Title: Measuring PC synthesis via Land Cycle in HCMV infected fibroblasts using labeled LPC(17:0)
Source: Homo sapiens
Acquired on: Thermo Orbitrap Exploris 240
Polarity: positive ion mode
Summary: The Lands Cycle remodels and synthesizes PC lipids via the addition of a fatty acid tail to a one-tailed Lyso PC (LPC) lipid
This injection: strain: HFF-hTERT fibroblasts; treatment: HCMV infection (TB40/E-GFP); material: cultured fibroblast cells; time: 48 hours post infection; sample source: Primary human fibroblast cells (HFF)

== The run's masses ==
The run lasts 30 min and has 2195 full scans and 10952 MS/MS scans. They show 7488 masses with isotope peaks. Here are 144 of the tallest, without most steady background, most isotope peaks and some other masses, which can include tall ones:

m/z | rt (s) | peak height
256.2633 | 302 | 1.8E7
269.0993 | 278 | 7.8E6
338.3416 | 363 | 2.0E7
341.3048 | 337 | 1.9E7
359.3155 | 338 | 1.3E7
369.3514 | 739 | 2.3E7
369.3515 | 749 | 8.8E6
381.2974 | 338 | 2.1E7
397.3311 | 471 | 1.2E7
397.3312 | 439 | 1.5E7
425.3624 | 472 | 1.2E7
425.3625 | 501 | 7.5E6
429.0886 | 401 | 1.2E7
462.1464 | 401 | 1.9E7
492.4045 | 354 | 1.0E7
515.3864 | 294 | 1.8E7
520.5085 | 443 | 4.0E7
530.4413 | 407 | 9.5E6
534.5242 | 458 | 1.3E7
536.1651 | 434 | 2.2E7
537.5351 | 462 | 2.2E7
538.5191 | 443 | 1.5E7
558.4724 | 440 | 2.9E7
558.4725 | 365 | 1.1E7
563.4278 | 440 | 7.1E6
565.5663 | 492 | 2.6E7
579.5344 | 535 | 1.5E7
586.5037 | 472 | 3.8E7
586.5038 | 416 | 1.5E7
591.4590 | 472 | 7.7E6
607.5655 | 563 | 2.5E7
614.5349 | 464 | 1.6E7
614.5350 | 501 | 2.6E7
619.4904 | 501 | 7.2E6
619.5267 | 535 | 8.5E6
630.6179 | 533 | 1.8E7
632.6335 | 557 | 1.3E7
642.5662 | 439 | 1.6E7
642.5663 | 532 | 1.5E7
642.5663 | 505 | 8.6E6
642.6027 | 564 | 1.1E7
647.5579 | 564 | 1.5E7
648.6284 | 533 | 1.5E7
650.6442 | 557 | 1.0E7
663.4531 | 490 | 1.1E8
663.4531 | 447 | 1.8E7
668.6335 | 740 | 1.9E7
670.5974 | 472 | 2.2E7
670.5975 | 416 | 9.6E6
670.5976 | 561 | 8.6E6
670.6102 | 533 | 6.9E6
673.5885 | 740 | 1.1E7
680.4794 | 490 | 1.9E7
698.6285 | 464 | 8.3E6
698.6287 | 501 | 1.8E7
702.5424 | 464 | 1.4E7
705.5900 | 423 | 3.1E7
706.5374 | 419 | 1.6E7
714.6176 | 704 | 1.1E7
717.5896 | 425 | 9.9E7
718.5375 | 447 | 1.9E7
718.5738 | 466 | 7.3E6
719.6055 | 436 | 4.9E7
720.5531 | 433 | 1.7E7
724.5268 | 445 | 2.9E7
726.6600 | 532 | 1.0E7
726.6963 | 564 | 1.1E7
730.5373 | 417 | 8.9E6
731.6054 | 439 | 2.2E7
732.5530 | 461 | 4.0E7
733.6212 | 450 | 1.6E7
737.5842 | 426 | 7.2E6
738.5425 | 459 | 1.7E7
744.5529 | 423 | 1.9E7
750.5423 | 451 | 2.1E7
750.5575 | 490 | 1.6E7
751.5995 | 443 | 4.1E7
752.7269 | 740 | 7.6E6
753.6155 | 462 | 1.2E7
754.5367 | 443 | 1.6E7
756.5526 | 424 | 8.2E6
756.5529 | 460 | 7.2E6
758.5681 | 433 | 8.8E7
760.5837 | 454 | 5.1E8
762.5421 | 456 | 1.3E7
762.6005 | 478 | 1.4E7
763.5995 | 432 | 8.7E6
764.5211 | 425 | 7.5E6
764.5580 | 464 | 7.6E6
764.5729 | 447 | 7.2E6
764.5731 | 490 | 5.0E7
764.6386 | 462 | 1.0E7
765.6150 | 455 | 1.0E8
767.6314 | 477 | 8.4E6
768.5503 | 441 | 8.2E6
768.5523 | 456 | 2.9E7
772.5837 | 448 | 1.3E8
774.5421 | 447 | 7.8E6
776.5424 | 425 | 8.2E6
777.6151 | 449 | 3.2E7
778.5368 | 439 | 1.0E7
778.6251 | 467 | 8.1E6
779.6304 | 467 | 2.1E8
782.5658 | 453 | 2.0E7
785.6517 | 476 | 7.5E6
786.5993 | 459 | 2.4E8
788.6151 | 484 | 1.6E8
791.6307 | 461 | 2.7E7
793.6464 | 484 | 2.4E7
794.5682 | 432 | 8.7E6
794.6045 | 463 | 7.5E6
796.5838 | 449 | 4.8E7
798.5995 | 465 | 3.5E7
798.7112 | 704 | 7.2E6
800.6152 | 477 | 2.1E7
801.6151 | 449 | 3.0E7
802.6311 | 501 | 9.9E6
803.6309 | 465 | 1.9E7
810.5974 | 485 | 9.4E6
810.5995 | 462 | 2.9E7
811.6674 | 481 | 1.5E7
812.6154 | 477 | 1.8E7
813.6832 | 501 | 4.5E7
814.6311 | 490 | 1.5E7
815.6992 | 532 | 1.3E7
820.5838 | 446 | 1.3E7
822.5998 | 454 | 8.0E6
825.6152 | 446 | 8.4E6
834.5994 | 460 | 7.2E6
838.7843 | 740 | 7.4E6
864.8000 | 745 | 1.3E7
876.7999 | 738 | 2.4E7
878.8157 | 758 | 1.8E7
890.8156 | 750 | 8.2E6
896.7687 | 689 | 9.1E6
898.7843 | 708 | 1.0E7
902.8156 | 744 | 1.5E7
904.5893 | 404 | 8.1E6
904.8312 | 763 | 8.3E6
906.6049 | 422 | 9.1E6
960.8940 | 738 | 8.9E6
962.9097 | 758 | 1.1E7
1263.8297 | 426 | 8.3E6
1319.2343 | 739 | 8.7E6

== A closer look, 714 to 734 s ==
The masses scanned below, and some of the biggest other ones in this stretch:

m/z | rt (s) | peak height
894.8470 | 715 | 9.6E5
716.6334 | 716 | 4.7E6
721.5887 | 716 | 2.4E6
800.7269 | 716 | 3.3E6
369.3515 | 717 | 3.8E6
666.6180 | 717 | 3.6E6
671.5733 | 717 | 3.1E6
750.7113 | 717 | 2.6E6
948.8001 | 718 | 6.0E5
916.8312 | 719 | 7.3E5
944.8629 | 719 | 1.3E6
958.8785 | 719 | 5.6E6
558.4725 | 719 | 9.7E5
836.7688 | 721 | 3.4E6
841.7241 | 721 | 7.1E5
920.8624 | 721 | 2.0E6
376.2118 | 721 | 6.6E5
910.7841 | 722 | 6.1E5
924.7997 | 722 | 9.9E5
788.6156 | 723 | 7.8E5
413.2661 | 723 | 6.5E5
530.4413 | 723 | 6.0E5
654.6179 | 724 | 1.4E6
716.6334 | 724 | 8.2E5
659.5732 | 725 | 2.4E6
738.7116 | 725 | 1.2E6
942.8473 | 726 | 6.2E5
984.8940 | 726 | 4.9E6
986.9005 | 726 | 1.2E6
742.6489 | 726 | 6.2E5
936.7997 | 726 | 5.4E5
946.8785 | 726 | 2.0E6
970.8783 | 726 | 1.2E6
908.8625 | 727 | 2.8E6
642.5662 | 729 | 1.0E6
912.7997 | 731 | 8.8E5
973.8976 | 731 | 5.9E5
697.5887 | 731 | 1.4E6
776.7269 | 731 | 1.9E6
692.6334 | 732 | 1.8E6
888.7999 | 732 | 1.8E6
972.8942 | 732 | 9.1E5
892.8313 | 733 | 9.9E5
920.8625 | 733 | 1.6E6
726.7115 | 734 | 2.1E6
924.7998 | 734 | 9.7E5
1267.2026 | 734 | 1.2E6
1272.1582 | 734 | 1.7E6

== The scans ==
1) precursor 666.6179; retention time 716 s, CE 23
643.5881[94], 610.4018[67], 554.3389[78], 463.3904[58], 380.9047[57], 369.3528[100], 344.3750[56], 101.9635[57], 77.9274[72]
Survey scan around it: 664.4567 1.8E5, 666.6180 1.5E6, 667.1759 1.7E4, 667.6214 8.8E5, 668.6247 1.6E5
cholesteryl ester; CE 18:2; C45H76O2; [M+NH4]+.

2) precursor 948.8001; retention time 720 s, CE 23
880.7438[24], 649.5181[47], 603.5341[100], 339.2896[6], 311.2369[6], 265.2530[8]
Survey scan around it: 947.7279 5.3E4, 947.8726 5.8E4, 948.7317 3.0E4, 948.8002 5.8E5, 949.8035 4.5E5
triacylglycerol; TG 58:8; C61H102O6; [M+NH4]+. Only the total of carbons and double bonds is known.
Assigned peaks: 265.2530: C18H33O+; 311.2369: C22H31O+; 339.2896: C21H39O3+; 603.5341: C39H71O4+; 649.5181: C43H69O4+

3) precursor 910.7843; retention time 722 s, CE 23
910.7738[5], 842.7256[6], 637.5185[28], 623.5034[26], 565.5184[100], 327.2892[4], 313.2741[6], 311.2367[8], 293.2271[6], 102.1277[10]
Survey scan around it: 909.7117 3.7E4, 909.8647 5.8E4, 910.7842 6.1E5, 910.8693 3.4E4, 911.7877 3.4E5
Ion formula C58H104NO6+; adduct and structure open. (p = 1.00).
Assigned peaks: 293.2271: C22H29+; 311.2367: C22H31O+; 313.2741: C19H37O3+; 327.2892: C20H39O3+; 565.5184: C36H69O4+; 623.5034: C41H67O4+; 637.5185: C42H69O4+; 842.7256: C53H96NO6+

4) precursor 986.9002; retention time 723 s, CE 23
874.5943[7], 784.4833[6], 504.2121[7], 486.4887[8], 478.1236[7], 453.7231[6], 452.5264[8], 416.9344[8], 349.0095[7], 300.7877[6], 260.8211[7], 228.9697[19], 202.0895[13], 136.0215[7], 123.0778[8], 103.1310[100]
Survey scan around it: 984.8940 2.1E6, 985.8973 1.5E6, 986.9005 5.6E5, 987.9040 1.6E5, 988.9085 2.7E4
Best ion formula, uncertain: C63H118NO6+. The selected precursor is its M+2 isotope peak.

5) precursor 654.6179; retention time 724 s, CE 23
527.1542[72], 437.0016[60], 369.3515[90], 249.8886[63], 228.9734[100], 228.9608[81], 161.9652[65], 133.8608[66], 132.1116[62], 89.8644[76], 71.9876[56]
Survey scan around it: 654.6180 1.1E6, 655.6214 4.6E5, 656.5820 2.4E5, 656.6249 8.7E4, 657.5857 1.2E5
cholesteryl ester; CE 17:1; C44H76O2; [M+NH4]+.
Assigned peaks: 369.3515: C27H45+

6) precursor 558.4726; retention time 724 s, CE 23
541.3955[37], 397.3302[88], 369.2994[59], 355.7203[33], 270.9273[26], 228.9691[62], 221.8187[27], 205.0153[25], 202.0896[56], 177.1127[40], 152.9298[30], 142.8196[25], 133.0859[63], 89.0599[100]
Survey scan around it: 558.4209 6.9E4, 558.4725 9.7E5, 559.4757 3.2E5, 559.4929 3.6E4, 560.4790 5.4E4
Likely formula C32H60O6 ([M+NH4]+, ion C32H64NO6+). (p = 0.94).
Assigned peaks: 369.2994: C22H41O4+; 397.3302: C24H45O4+
Structure candidates for C32H60O6 [M+NH4]+, most likely first: 9% 2,2-bis(octanoyloxymethyl)butyl decanoate, CCCCCCCCCC(=O)OCC(CC)(COC(=O)CCCCCCC)COC(=O)CCCCCCC; 91% something else

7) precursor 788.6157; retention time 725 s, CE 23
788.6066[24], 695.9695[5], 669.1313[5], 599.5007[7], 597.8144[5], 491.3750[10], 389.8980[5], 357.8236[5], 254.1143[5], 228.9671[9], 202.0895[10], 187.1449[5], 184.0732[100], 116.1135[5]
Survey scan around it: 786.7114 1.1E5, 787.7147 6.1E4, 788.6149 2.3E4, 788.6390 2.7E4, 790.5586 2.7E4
Likely formula C44H86NO8P ([M+H]+, ion C44H87NO8P+). (p = 0.99). Likely class: Glycerophospholipids.
Assigned peaks: 184.0732: C5H15NO4P+; 254.1143: C9H21NO5P+

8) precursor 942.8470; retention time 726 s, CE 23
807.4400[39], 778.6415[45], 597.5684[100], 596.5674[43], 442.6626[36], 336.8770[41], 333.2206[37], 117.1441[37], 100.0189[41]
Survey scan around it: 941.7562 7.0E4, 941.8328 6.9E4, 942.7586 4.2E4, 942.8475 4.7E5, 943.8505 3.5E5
Best ion formula, uncertain: C60H112NO6+.

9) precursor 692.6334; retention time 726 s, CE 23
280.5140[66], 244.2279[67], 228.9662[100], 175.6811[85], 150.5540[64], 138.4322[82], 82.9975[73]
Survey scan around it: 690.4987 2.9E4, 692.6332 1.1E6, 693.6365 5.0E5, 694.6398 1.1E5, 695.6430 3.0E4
Best ion formula, uncertain: C47H82NO2+. This scan alone may not settle the call. Much of the strong signal is not assigned to this ion.

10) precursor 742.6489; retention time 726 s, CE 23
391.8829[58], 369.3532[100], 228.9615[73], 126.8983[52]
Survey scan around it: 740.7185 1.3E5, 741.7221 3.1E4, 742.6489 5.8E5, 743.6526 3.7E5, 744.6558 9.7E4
Best ion formula, uncertain: C51H84NO2+. Much of the strong signal is not assigned to this ion.

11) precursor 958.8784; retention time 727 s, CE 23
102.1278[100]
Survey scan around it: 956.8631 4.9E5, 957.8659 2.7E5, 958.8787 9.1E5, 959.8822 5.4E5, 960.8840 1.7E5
Best ion formula, uncertain: C61H116NO6+. (p = 0.67)

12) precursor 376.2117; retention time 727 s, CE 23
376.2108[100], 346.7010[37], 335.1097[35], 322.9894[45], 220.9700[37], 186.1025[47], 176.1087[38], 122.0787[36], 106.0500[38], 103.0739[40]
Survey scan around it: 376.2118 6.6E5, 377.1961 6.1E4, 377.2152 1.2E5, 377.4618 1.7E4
Best ion formula, uncertain: C21H30NO5+. This scan alone may not settle the call.

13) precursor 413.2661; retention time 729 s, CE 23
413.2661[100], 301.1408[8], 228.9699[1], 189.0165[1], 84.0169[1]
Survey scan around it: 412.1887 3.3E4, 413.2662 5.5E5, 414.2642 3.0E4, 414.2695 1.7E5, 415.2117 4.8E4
[M+Na]+ of C24H38O4; a weak lead is Diisooctyl phthalate, CC(C)CCCCCOC(=O)c1ccccc1C(=O)OCCCCCC(C)C or something close to it. (p = 0.64).
Assigned peaks: 189.0165: C8H6NaO4+; 301.1408: C16H22NaO4+; 413.2661: C24H38NaO4+ (precursor)

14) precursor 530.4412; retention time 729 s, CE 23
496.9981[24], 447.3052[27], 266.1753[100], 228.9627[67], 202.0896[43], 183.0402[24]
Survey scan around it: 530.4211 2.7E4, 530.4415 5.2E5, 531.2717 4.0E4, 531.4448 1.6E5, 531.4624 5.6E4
Best ion formula, uncertain: C30H60NO6+. This scan alone may not settle the call. Much of the strong signal is not assigned to this ion.

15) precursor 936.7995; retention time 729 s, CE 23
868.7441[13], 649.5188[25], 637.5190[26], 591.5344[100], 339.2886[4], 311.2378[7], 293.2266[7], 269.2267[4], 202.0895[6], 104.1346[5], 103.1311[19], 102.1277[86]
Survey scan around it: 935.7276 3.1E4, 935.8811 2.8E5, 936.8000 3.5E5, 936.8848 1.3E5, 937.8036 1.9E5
Ion formula C60H106NO6+; adduct and structure open. (p = 0.98). Likely class: Glycerolipids.
Assigned peaks: 269.2267: C20H29+; 293.2266: C22H29+; 311.2378: C22H31O+; 339.2886: C21H39O3+; 591.5344: C38H71O4+; 637.5190: C42H69O4+; 649.5188: C43H69O4+

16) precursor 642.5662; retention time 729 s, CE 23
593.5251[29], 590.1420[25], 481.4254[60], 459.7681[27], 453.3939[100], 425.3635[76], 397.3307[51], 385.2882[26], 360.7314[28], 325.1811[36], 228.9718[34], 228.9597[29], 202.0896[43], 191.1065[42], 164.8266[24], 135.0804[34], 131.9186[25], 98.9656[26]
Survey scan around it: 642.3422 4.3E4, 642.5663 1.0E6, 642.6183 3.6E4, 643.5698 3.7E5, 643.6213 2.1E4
Best ion formula, uncertain: C38H76NO6+.
Assigned peaks: 135.0804: C9H11O+; 191.1065: C12H15O2+; 397.3307: C24H45O4+; 425.3635: C26H49O4+; 453.3939: C28H53O4+; 481.4254: C30H57O4+

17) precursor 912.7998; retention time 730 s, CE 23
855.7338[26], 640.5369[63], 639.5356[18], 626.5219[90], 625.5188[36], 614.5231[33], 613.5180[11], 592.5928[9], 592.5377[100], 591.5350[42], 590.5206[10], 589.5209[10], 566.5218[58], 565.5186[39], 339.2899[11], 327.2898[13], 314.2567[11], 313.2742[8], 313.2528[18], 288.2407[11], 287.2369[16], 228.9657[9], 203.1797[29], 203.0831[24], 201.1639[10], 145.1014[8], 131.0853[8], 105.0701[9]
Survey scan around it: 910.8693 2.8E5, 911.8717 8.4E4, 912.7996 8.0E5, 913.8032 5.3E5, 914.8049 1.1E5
triacylglycerol; TG 55:5; C58H102O6; [M+NH4]+.
Assigned peaks: 105.0701: C8H9+; 131.0853: C10H11+; 145.1014: C11H13+; 201.1639: C15H21+; 203.1797: C15H23+; 287.2369: C20H31O+; 313.2528: C22H33O+; 313.2742: C19H37O3+; 327.2898: C20H39O3+; 339.2899: C21H39O3+; 565.5186: C36H69O4+; 591.5350: C38H71O4+; 613.5180: C40H69O4+; 625.5188: C41H69O4+; 639.5356: C42H71O4+

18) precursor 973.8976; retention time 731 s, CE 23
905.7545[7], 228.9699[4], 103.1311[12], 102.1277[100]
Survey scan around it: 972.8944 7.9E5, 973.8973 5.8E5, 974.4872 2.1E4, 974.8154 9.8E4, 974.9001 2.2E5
Ion formula C62H118NO6+; adduct and structure open. The selected precursor is its M+1 isotope peak. (p = 0.91)

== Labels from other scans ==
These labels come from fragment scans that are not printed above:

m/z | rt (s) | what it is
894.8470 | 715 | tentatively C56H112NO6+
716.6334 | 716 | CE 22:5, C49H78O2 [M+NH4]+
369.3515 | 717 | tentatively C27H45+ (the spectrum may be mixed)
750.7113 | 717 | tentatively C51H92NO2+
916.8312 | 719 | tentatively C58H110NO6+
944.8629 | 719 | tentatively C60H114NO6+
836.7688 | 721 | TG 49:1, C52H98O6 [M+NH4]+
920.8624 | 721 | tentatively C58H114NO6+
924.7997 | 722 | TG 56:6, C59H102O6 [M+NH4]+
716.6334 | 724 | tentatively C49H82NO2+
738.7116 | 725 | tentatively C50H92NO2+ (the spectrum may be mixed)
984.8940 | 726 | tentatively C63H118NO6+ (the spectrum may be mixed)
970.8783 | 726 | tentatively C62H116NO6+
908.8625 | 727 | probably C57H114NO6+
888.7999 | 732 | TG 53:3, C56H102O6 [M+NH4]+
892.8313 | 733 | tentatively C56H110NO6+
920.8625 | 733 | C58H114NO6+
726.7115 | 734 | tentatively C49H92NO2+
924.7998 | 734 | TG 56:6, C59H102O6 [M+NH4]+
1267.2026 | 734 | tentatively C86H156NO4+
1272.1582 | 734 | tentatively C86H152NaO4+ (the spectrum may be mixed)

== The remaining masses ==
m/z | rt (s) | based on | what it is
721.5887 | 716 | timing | probably [M+Na]+ of the molecule that gives 716.6334 (CE 22:5)
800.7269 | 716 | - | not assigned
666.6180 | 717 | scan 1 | CE 18:2, C45H76O2 [M+NH4]+
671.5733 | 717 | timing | probably [M+Na]+ of the molecule that gives 666.6180 (CE 18:2)
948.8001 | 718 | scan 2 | TG 58:8, C61H102O6 [M+NH4]+
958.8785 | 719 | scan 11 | tentatively C61H116NO6+
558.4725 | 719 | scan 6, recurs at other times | probably C32H60O6 [M+NH4]+ (perhaps background, or a peak's tail)
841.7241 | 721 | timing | probably [M+Na]+ of the molecule that gives 836.7688 (TG 49:1)
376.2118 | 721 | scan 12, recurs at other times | tentatively C21H30NO5+ (perhaps background, or a peak's tail)
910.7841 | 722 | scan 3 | C58H104NO6+
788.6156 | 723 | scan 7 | probably C44H86NO8P [M+H]+
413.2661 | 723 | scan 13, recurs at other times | tentatively Diisooctyl phthalate or an isomer, C24H38O4 [M+Na]+, usually a lab contaminant (perhaps background, or a peak's tail)
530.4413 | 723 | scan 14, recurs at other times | tentatively C30H60NO6+ (the spectrum may be mixed) (perhaps background, or a peak's tail)
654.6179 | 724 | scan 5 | CE 17:1, C44H76O2 [M+NH4]+
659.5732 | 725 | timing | probably [M+Na]+ of the molecule that gives 654.6179 (CE 17:1)
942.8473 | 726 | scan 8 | tentatively C60H112NO6+
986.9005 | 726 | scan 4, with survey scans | probably an isotope peak of 984.8940
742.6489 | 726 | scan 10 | tentatively C51H84NO2+ (the spectrum may be mixed)
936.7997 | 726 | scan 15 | C60H106NO6+
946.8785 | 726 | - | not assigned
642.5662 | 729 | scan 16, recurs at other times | tentatively C38H76NO6+ (perhaps background, or a peak's tail)
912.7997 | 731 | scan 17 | TG 55:5, C58H102O6 [M+NH4]+
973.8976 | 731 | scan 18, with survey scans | probably an isotope peak of 972.8942
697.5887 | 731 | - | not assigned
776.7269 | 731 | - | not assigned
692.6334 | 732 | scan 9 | tentatively C47H82NO2+ (the spectrum may be mixed)
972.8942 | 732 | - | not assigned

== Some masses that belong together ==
- At 716 s, 2 masses probably come from one molecule, CE 22:5 (C49H78O2): 716.6334 [M+NH4]+ and 721.5887 [M+Na]+.
- At 717 s, 2 masses probably come from one molecule, CE 18:2 (C45H76O2): 666.6180 [M+NH4]+ and 671.5733 [M+Na]+.
- At 721 s, 2 masses probably come from one molecule, TG 49:1 (C52H98O6): 836.7688 [M+NH4]+ and 841.7241 [M+Na]+.
- At 724 s, 2 masses probably come from one molecule, CE 17:1 (C44H76O2): 654.6179 [M+NH4]+ and 659.5732 [M+Na]+.